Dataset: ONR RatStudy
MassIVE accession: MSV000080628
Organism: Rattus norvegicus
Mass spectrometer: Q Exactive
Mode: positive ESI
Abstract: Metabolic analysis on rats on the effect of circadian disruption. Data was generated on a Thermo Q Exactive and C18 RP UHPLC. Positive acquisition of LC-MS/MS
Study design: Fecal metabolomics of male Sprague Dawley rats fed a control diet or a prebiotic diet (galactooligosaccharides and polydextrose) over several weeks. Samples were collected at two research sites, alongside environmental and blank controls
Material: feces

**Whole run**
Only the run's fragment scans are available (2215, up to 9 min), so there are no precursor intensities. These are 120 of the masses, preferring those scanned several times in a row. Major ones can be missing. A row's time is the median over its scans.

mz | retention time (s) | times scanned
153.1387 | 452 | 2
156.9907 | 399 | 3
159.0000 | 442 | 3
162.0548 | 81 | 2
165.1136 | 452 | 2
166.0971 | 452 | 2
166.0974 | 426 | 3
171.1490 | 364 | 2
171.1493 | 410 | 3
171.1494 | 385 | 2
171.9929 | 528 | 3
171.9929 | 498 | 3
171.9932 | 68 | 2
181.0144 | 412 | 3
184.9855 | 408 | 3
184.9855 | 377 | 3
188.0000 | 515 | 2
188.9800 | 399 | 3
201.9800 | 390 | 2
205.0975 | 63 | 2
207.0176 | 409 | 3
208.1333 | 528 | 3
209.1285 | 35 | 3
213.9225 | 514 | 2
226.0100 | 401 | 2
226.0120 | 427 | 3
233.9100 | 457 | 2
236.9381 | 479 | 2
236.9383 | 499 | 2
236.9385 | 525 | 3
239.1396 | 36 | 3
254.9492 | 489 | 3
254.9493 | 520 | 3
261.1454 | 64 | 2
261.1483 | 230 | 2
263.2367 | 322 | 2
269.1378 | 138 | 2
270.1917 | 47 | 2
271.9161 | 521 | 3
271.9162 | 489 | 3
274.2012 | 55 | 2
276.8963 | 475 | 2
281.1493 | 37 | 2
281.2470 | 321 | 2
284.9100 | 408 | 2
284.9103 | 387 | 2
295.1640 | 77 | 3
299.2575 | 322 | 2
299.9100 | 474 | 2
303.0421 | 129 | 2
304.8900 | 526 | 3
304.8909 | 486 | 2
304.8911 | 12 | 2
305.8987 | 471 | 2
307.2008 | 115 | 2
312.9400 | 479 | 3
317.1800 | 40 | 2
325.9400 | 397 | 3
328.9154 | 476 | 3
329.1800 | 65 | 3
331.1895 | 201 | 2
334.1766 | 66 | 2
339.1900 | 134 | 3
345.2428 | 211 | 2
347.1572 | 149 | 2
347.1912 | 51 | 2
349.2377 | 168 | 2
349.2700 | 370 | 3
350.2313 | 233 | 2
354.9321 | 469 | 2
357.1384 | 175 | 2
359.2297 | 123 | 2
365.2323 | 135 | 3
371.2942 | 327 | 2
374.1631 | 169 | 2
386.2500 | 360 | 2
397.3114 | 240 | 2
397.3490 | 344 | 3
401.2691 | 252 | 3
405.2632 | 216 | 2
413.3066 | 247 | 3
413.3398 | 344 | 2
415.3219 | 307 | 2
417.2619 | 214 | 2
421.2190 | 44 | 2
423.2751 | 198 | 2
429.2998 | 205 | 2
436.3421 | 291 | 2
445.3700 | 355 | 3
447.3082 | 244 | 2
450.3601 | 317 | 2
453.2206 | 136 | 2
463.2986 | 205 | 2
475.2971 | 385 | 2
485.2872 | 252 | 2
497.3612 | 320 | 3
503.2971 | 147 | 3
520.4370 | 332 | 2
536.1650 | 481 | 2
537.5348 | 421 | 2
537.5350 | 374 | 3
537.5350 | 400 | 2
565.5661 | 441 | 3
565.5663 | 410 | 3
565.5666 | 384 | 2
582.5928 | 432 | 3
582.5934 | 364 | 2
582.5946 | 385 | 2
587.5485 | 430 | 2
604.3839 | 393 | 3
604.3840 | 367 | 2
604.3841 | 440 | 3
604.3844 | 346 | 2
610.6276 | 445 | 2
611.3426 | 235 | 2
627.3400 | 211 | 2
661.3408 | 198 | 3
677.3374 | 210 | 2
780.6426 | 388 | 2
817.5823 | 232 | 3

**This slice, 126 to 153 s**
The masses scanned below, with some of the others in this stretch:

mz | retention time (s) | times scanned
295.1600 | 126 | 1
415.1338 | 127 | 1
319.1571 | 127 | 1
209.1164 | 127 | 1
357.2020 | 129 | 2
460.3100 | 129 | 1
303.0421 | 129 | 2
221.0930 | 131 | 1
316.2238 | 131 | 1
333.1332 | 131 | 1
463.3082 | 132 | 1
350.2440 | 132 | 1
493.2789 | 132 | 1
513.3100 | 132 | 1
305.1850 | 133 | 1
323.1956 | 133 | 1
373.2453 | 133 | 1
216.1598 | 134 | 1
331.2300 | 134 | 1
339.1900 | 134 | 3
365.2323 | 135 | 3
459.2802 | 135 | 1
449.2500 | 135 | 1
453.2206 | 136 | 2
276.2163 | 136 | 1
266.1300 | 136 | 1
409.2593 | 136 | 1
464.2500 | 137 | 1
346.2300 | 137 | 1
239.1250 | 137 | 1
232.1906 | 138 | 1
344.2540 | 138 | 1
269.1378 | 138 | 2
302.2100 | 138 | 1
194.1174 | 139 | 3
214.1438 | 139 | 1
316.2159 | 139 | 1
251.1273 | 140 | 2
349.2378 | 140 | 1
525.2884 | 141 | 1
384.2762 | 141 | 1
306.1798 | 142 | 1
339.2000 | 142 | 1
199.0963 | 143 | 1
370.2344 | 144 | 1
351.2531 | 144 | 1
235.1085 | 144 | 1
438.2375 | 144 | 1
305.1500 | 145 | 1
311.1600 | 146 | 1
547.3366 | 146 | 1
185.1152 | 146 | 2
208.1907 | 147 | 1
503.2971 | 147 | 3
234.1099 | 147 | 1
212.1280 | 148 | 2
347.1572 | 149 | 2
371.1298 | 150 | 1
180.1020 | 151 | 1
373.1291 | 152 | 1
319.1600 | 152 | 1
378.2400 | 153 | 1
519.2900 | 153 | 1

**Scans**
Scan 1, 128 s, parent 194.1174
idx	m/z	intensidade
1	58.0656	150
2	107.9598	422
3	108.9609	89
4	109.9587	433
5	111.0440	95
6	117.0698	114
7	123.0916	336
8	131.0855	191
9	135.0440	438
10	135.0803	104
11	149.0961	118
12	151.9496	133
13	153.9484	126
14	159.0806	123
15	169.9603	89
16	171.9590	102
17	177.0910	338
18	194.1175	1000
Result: C11H16NO2+; most likely C11H15NO2 as [M+H]+. No structure assigned.
Peak assignments:
  m/z 58.0656 C3H8N+ (C8H8O2 lost)
  m/z 111.0440 C6H7O2+ (C5H9N lost)
  m/z 117.0698 C9H9+ (C2H7NO2 lost)
  m/z 131.0855 C10H11+ (CH5NO2 lost)
  m/z 135.0440 C8H7O2+ (C3H9N lost)
  m/z 135.0803 C9H11O+ (C2H5NO lost)
  m/z 149.0961 C10H13O+ (CH3NO lost)
  m/z 159.0806 C11H11O+ (H2O + NH3 lost)
  m/z 177.0910 C11H13O2+ (NH3 lost)
  m/z 194.1175 C11H16NO2+ precursor

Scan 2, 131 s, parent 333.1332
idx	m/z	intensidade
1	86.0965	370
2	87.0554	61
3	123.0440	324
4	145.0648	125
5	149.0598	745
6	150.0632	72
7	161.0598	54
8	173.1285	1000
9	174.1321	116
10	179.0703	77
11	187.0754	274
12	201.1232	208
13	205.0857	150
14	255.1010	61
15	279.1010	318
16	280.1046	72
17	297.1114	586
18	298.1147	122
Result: Neutral losses: 2 H2O to 297.1114, 3 H2O to 279.1010, C6H10O4 to 187.0754. Low-mass fragments fit 87.0554 C3H7N2O+, 86.0965 C5H12N+. Possible markers: 86.0965 (leucine or isoleucine immonium). No confident formula. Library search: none.

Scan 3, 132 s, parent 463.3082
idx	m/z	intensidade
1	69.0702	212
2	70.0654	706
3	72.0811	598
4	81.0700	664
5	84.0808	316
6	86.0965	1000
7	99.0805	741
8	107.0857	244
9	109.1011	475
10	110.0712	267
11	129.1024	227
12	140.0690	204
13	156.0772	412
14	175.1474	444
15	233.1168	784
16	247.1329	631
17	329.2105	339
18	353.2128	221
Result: Low-mass fragments fit 109.1011 C8H13+, 107.0857 C8H11+, 86.0965 C5H12N+, 84.0808 C5H10N+, 81.0700 C6H9+, 72.0811 C4H10N+, 70.0654 C4H8N+, 69.0702 C5H9+. Possible markers: 86.0965 (leucine or isoleucine immonium), 84.0808 (lysine or pipecolate immonium), 70.0654 (proline immonium). No confident formula. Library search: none.

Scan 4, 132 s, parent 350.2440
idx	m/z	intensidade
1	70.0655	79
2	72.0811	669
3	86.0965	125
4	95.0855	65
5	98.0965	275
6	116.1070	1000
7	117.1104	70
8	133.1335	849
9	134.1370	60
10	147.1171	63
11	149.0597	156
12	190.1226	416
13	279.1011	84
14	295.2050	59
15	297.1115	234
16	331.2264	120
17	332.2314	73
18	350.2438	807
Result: Tentative composition C19H32N3O3+.
Peak assignments:
  m/z 70.0655 C4H8N+
  m/z 72.0811 C4H10N+
  m/z 86.0965 C5H12N+
  m/z 95.0855 C7H11+
  m/z 98.0965 C6H12N+
  m/z 116.1070 C6H14NO+
  m/z 133.1335 C6H17N2O+
  m/z 147.1171 C11H15+
  m/z 149.0597 C9H9O2+
  m/z 190.1226 C12H16NO+ (C7H16N2O2 lost)
  m/z 331.2264 C19H29N3O2+•
  m/z 332.2314 C19H30N3O2+ (H2O lost)
  m/z 350.2438 C19H32N3O3+ precursor

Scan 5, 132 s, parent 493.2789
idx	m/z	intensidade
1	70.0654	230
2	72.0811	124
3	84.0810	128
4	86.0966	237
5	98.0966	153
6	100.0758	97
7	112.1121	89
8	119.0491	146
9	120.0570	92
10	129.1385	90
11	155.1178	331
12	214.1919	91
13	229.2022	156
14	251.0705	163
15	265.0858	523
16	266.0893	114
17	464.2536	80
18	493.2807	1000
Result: Tentative composition C28H37N4O4+.
Peak assignments:
  m/z 70.0654 C4H8N+
  m/z 72.0811 C4H10N+
  m/z 84.0810 C5H10N+
  m/z 86.0966 C5H12N+
  m/z 98.0966 C6H12N+
  m/z 100.0758 C5H10NO+
  m/z 112.1121 C7H14N+
  m/z 119.0491 C8H7O+
  m/z 120.0570 C8H8O+•
  m/z 129.1385 C7H17N2+
  m/z 155.1178 C8H15N2O+
  m/z 214.1919 C11H24N3O+
  m/z 229.2022 C11H25N4O+
  m/z 251.0705 C16H11O3+
  m/z 265.0858 C17H13O3+
  m/z 464.2536 C27H34N3O4+ (CH3N lost)
  m/z 493.2807 C28H37N4O4+ precursor
Ranked candidates for C28H36N4O4 [M+H]+:
  O=C1C2c3cc(ccc3OC2c2ccc(O)cc2)C2CC(O)=NCCCN1CCCCNCCCN2, p=21%
  none of these, p=79%

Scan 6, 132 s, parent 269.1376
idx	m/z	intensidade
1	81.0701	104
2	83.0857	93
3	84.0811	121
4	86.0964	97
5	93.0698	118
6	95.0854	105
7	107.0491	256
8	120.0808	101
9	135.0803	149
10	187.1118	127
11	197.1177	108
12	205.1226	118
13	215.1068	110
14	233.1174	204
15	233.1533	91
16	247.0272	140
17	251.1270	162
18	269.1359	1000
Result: Neutral losses: H2O to 251.1270, 2 H2O to 233.1174, 3 H2O to 215.1068, CH2O2 + H2O to 205.1226. Low-mass fragments fit 120.0808 C8H10N+, 95.0854 C7H11+, 93.0698 C7H9+, 86.0964 C5H12N+, 84.0811 C5H10N+, 83.0857 C6H11+, 81.0701 C6H9+. Possible markers: 120.0808 (phenylalanine immonium), 86.0964 (leucine or isoleucine immonium), 84.0811 (lysine or pipecolate immonium). No confident formula. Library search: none.

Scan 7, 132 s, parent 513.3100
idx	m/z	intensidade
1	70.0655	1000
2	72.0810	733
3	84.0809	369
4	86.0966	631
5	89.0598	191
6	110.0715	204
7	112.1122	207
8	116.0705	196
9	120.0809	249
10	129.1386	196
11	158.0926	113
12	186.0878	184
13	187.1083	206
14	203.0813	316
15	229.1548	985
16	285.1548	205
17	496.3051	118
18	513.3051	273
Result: Low-mass fragments fit 129.1386 C7H17N2+, 120.0809 C8H10N+, 116.0705 C5H10NO2+, 112.1122 C7H14N+, 89.0598 C4H9O2+, 86.0966 C5H12N+, 84.0809 C5H10N+, 72.0810 C4H10N+, 70.0655 C4H8N+. Possible markers: 120.0809 (phenylalanine immonium), 89.0598 (polyethylene glycol unit), 86.0966 (leucine or isoleucine immonium). No confident formula. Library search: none.

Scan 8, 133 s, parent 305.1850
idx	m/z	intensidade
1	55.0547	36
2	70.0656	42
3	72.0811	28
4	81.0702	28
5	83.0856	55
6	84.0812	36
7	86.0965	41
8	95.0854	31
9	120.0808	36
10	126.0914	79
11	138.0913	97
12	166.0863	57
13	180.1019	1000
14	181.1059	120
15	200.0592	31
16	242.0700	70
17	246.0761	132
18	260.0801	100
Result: Tentative composition C17H25N2O3+. The call may need more than this one scan.
Peak assignments:
  m/z 70.0656 C4H8N+
  m/z 83.0856 C6H11+
  m/z 86.0965 C5H12N+
  m/z 126.0914 C7H12NO+ (C10H13NO2 lost)
  m/z 138.0913 C8H12NO+ (C9H13NO2 lost)
  m/z 166.0863 C9H12NO2+ (C8H13NO lost)
  m/z 180.1019 C10H14NO2+ (C7H11NO lost)

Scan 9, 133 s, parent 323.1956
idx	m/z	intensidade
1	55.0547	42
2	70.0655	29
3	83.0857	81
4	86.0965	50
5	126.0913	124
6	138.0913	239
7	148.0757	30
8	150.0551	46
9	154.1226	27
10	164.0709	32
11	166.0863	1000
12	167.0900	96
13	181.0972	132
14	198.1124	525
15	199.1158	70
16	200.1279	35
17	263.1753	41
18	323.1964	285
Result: Tentative composition C17H27N2O4+. The call may need more than this one scan.
Peak assignments:
  m/z 55.0547 C4H7+
  m/z 83.0857 C6H11+
  m/z 86.0965 C5H12N+
  m/z 126.0913 C7H12NO+ (C10H15NO3 lost)
  m/z 138.0913 C8H12NO+ (C9H15NO3 lost)
  m/z 150.0551 C8H8NO2+ (C9H19NO2 lost)
  m/z 166.0863 C9H12NO2+ (C8H15NO2 lost)
  m/z 181.0972 C9H13N2O2+ (C8H14O2 lost)
  m/z 198.1124 C10H16NO3+ (C7H11NO lost)
  m/z 263.1753 C15H23N2O2+ (C2H4O2 lost)
  m/z 323.1964 C17H27N2O4+ precursor

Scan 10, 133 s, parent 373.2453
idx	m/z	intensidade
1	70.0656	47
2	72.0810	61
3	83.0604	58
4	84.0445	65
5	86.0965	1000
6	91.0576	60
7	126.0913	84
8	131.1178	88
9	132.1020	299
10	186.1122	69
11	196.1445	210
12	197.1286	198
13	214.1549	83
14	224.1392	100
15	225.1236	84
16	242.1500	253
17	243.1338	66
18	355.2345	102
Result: [M+H]+ of C17H32N4O5; a weak lead is Gln-Leu-Ile, CCC(C)C(NC(=O)C(CC(C)C)NC(=O)C(N)CCC(N)=O)C(=O)O or something close to it.
Peak assignments:
  m/z 70.0656 C4H8N+
  m/z 72.0810 C4H10N+
  m/z 83.0604 C4H7N2+
  m/z 84.0445 C4H6NO+
  m/z 86.0965 C5H12N+
  m/z 126.0913 C7H12NO+
  m/z 131.1178 C6H15N2O+
  m/z 132.1020 C6H14NO2+
  m/z 186.1122 C9H16NO3+ (C8H17N3O2 lost)
  m/z 196.1445 C10H18N3O+ (C7H15NO4 lost)
  m/z 197.1286 C10H17N2O2+ (C7H16N2O3 lost)
  m/z 214.1549 C10H20N3O2+ (C7H13NO3 lost)
  m/z 224.1392 C11H18N3O2+ (C6H15NO3 lost)
  m/z 225.1236 C11H17N2O3+ (C6H16N2O2 lost)
  m/z 242.1500 C11H20N3O3+ (C6H13NO2 lost)
  m/z 243.1338 C11H19N2O4+ (C6H14N2O lost)
  m/z 355.2345 C17H31N4O4+ (H2O lost)

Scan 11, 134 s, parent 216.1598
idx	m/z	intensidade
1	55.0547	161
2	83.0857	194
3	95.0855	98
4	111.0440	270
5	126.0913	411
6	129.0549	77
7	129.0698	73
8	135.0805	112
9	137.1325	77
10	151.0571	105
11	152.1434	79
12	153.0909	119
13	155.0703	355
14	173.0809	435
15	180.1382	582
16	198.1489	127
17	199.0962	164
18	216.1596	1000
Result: Tentative composition C11H22NO3+.
Peak assignments:
  m/z 55.0547 C4H7+ (C7H15NO3 lost)
  m/z 83.0857 C6H11+ (C5H11NO3 lost)
  m/z 95.0855 C7H11+ (C4H11NO3 lost)
  m/z 111.0440 C6H7O2+
  m/z 126.0913 C7H12NO+ (C4H10O2 lost)
  m/z 129.0549 C6H9O3+ (C5H13N lost)
  m/z 135.0805 C9H11O+
  m/z 137.1325 C10H17+ (CH5NO3 lost)
  m/z 152.1434 C10H18N+ (CH2O2 + H2O lost)
  m/z 153.0909 C9H13O2+
  m/z 180.1382 C11H18NO+ (2 H2O lost)
  m/z 198.1489 C11H20NO2+ (H2O lost)
  m/z 216.1596 C11H22NO3+ precursor

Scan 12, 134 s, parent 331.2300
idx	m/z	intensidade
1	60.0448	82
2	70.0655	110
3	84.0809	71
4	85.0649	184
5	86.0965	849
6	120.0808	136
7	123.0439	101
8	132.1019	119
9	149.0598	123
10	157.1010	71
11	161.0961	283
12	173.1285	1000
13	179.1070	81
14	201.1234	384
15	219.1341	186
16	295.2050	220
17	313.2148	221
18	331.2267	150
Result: Low-mass fragments fit 120.0808 C8H10N+, 86.0965 C5H12N+, 84.0809 C5H10N+, 70.0655 C4H8N+, 60.0448 C2H6NO+. Possible markers: 86.0965 (leucine or isoleucine immonium). No confident formula. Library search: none.

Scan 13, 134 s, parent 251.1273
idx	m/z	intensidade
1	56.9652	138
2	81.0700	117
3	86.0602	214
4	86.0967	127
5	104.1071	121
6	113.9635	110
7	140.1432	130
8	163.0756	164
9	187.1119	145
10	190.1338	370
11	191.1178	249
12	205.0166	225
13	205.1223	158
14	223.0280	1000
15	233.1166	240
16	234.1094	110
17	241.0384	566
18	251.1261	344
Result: Neutral losses: H2O to 233.1166, CH2O2 to 205.1223, CH2O2 + H2O to 187.1119. Low-mass fragments fit 104.1071 C5H14NO+, 86.0967 C5H12N+, 86.0602 C4H8NO+, 81.0700 C6H9+. No confident formula. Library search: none.

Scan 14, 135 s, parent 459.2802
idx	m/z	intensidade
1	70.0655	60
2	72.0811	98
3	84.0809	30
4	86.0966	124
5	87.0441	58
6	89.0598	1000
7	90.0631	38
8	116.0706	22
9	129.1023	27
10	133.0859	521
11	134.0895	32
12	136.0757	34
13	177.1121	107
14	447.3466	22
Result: Low-mass fragments fit 89.0598 C4H9O2+, 87.0441 C4H7O2+, 86.0966 C5H12N+, 72.0811 C4H10N+, 70.0655 C4H8N+. Possible markers: 89.0598 (polyethylene glycol unit). No confident formula. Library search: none.

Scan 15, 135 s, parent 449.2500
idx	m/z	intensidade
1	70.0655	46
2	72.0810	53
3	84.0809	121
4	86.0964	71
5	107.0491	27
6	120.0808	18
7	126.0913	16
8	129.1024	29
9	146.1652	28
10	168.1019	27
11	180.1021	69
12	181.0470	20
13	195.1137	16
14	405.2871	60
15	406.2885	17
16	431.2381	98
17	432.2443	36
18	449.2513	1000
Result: Neutral losses: H2O to 431.2381. Candidate ion formulas, none certain: C20H37N2O9+ 0.59; C21H33N6O5+ 0.32. The first would be C20H36N2O9 as [M+H]+. Under C20H37N2O9+: assigned product ions: 431.2381 C20H35N2O8+, 195.1137 C10H15N2O2+, 180.1021 C10H14NO2+, 168.1019 C9H14NO2+, 129.1024 C6H13N2O+, 126.0913 C7H12NO+, 120.0808 C8H10N+, 107.0491 C7H7O+, 86.0964 C5H12N+, 84.0809 C5H10N+, 72.0810 C4H10N+, 70.0655 C4H8N+. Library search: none.

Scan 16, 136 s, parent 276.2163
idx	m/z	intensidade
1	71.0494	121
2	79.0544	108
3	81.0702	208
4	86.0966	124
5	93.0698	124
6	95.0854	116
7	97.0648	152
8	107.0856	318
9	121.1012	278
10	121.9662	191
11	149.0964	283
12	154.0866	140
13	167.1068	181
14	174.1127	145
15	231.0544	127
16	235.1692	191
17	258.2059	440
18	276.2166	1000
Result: Tentative composition C14H30NO4+. A better scan would help confirm this.
Peak assignments:
  m/z 71.0494 C4H7O+
  m/z 79.0544 C6H7+
  m/z 81.0702 C6H9+
  m/z 86.0966 C5H12N+ (C9H18O4 lost)
  m/z 93.0698 C7H9+
  m/z 95.0854 C7H11+
  m/z 97.0648 C6H9O+
  m/z 107.0856 C8H11+
  m/z 149.0964 C10H13O+
  m/z 174.1127 C8H16NO3+ (C6H14O lost)
  m/z 258.2059 C14H28NO3+ (H2O lost)
  m/z 276.2166 C14H30NO4+ precursor

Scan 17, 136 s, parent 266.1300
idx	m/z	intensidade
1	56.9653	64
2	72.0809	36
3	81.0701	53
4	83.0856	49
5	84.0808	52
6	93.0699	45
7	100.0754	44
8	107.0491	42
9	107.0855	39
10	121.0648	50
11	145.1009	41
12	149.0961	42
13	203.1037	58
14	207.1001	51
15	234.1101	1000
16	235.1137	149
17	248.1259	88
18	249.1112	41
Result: Low-mass fragments fit 84.0808 C5H10N+, 81.0701 C6H9+. No confident formula. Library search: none.

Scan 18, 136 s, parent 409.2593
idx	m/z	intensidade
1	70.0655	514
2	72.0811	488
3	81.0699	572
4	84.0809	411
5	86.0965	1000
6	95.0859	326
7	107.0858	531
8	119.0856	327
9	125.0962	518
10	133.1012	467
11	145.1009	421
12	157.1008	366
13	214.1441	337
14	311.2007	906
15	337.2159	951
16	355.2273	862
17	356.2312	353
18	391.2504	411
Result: Neutral losses: H2O to 391.2504. Candidate ion formulas, none certain: C24H33N4O2+ 0.51. The first would be C24H32N4O2 as [M+H]+. Under C24H33N4O2+: fragment formulas: 391.2504 C24H31N4O+, 311.2007 C21H27O2+, 157.1008 C12H13+, 145.1009 C11H13+, 133.1012 C10H13+, 125.0962 C8H13O+, 119.0856 C9H11+, 107.0858 C8H11+, 95.0859 C7H11+, 86.0965 C5H12N+, 84.0809 C5H10N+, 81.0699 C6H9+, 72.0811 C4H10N+, 70.0655 C4H8N+. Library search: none.

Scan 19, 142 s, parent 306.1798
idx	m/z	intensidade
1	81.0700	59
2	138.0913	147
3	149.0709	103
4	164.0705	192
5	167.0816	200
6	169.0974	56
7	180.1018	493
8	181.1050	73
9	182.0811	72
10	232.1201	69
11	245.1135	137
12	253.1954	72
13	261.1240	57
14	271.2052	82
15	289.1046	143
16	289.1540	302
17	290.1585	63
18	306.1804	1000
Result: Composition C16H24N3O3+; not identified further.
Peak assignments:
  m/z 81.0700 C6H9+
  m/z 138.0913 C8H12NO+ (C8H12N2O2 lost)
  m/z 149.0709 C8H9N2O+ (C8H15NO2 lost)
  m/z 164.0705 C9H10NO2+ (C7H14N2O lost)
  m/z 167.0816 C8H11N2O2+ (C8H13NO lost)
  m/z 169.0974 C8H13N2O2+ (C8H11NO lost)
  m/z 180.1018 C10H14NO2+ (C6H10N2O lost)
  m/z 182.0811 C9H12NO3+ (C7H12N2 lost)
  m/z 232.1201 C13H16N2O2+•
  m/z 261.1240 C14H17N2O3+ (C2H7N lost)
  m/z 289.1540 C16H21N2O3+ (NH3 lost)
  m/z 306.1804 C16H24N3O3+ precursor

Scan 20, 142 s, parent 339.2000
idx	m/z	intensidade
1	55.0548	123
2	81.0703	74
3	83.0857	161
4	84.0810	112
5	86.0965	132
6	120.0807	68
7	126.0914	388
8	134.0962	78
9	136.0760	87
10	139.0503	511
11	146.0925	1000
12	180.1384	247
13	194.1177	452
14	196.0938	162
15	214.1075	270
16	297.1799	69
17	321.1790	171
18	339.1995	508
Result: Low-mass fragments fit 136.0760 C8H10NO+, 134.0962 C9H12N+, 120.0807 C8H10N+, 86.0965 C5H12N+, 84.0810 C5H10N+, 83.0857 C6H11+, 81.0703 C6H9+, 55.0548 C4H7+. No confident formula. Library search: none.

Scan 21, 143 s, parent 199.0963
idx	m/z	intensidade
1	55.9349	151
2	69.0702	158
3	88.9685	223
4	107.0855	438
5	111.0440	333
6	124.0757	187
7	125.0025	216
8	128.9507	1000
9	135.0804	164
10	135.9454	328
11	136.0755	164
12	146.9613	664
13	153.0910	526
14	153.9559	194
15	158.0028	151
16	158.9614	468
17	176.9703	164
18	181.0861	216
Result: Composition C10H15O4+; not identified further. A better scan would help confirm this. Some main peaks are unassigned, so the spectrum may be mixed.

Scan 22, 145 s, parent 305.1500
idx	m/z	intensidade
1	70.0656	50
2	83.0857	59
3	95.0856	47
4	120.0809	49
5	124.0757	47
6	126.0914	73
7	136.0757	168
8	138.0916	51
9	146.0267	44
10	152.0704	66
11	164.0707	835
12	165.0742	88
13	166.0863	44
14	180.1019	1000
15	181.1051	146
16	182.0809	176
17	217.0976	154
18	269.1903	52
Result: Composition C16H21N2O4+; not identified further.
Peak assignments:
  m/z 70.0656 C4H8N+
  m/z 83.0857 C6H11+
  m/z 95.0856 C7H11+
  m/z 120.0809 C8H10N+ (C8H11NO4 lost)
  m/z 124.0757 C7H10NO+ (C9H11NO3 lost)
  m/z 126.0914 C7H12NO+ (C9H9NO3 lost)
  m/z 136.0757 C8H10NO+ (C8H11NO3 lost)
  m/z 138.0916 C8H12NO+ (C8H9NO3 lost)
  m/z 152.0704 C8H10NO2+ (C8H11NO2 lost)
  m/z 164.0707 C9H10NO2+ (C7H11NO2 lost)
  m/z 166.0863 C9H12NO2+ (C7H9NO2 lost)
  m/z 180.1019 C10H14NO2+ (C6H7NO2 lost)
  m/z 182.0809 C9H12NO3+ (C7H9NO lost)
  m/z 217.0976 C12H13N2O2+ (C4H8O2 lost)

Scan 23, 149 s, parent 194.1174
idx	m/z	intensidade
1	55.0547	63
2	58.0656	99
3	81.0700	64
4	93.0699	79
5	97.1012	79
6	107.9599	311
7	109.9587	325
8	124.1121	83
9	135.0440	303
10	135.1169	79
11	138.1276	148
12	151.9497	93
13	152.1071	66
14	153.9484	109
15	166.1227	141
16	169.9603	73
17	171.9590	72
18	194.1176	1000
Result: C11H16NO2+; most likely C11H15NO2 as [M+H]+. No structure assigned.
Peak assignments:
  m/z 55.0547 C4H7+ (C7H9NO2 lost)
  m/z 58.0656 C3H8N+ (C8H8O2 lost)
  m/z 81.0700 C6H9+ (C5H7NO2 lost)
  m/z 93.0699 C7H9+ (C4H7NO2 lost)
  m/z 97.1012 C7H13+ (C4H3NO2 lost)
  m/z 124.1121 C8H14N+ (C3H2O2 lost)
  m/z 135.0440 C8H7O2+ (C3H9N lost)
  m/z 135.1169 C10H15+ (CHNO2 lost)
  m/z 138.1276 C9H16N+ (C2O2 lost)
  m/z 152.1071 C9H14NO+ (C2H2O lost)
  m/z 166.1227 C10H16NO+ (CO lost)
  m/z 194.1176 C11H16NO2+ precursor

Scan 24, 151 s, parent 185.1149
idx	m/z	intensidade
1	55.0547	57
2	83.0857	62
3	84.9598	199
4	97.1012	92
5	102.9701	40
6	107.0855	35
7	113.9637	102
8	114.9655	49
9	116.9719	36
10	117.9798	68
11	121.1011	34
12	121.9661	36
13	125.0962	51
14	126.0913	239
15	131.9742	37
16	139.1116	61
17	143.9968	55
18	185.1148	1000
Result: Likely inorganic or metal-containing ion. A better scan would help confirm this.

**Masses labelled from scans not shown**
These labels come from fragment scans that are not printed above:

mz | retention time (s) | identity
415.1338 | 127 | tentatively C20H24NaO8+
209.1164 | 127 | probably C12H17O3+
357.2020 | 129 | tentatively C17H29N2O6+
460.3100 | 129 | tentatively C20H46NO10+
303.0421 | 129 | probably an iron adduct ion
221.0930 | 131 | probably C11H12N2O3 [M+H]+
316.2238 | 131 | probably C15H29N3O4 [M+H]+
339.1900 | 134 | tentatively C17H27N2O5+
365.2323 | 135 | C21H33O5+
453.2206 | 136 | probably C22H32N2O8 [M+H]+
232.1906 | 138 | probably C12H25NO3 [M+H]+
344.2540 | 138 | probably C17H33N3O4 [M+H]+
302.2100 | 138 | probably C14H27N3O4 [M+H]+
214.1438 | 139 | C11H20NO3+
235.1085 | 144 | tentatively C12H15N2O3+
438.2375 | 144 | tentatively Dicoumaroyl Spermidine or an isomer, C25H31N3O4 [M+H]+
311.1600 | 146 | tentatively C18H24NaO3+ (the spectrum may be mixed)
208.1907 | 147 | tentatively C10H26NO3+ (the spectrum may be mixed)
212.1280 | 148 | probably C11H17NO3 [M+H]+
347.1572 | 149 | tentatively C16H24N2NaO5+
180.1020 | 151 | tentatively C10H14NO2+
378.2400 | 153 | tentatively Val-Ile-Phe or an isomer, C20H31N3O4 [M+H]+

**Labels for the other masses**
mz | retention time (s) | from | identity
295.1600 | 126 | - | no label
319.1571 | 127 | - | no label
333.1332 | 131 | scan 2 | no label
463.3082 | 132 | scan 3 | no label
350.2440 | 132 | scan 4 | tentatively C19H32N3O3+
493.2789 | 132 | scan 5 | tentatively C28H37N4O4+
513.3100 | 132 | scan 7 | no label
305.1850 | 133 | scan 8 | tentatively C17H25N2O3+
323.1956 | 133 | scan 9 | tentatively C17H27N2O4+
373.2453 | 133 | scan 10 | tentatively Gln-Leu-Ile or an isomer, C17H32N4O5 [M+H]+
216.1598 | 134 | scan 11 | tentatively C11H22NO3+
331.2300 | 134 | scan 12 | no label
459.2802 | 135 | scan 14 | no label
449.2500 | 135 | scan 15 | no label
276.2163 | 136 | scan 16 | tentatively C14H30NO4+
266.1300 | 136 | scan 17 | no label
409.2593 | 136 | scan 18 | no label
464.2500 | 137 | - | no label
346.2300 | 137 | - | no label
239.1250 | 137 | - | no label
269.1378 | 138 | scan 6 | no label
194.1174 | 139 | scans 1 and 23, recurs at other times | probably C11H15NO2 [M+H]+ (perhaps background, or a peak's tail)
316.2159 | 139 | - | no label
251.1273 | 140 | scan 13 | no label
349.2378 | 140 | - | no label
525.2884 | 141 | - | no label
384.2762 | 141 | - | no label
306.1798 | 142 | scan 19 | C16H24N3O3+
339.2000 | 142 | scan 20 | no label
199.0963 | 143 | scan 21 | probably C10H15O4+ (the spectrum may be mixed)
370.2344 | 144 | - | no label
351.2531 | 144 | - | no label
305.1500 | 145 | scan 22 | C16H21N2O4+
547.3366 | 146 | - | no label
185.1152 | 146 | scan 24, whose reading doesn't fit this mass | no label
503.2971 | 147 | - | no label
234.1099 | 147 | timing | probably [M+Na]+ of the molecule that gives 212.1280 (C11H17NO3)
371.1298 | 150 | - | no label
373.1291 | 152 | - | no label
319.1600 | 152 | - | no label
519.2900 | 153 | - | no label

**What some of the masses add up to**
- At 148 s, 2 masses probably come from one molecule, C11H17NO3: 212.1280 [M+H]+ and 234.1099 [M+Na]+.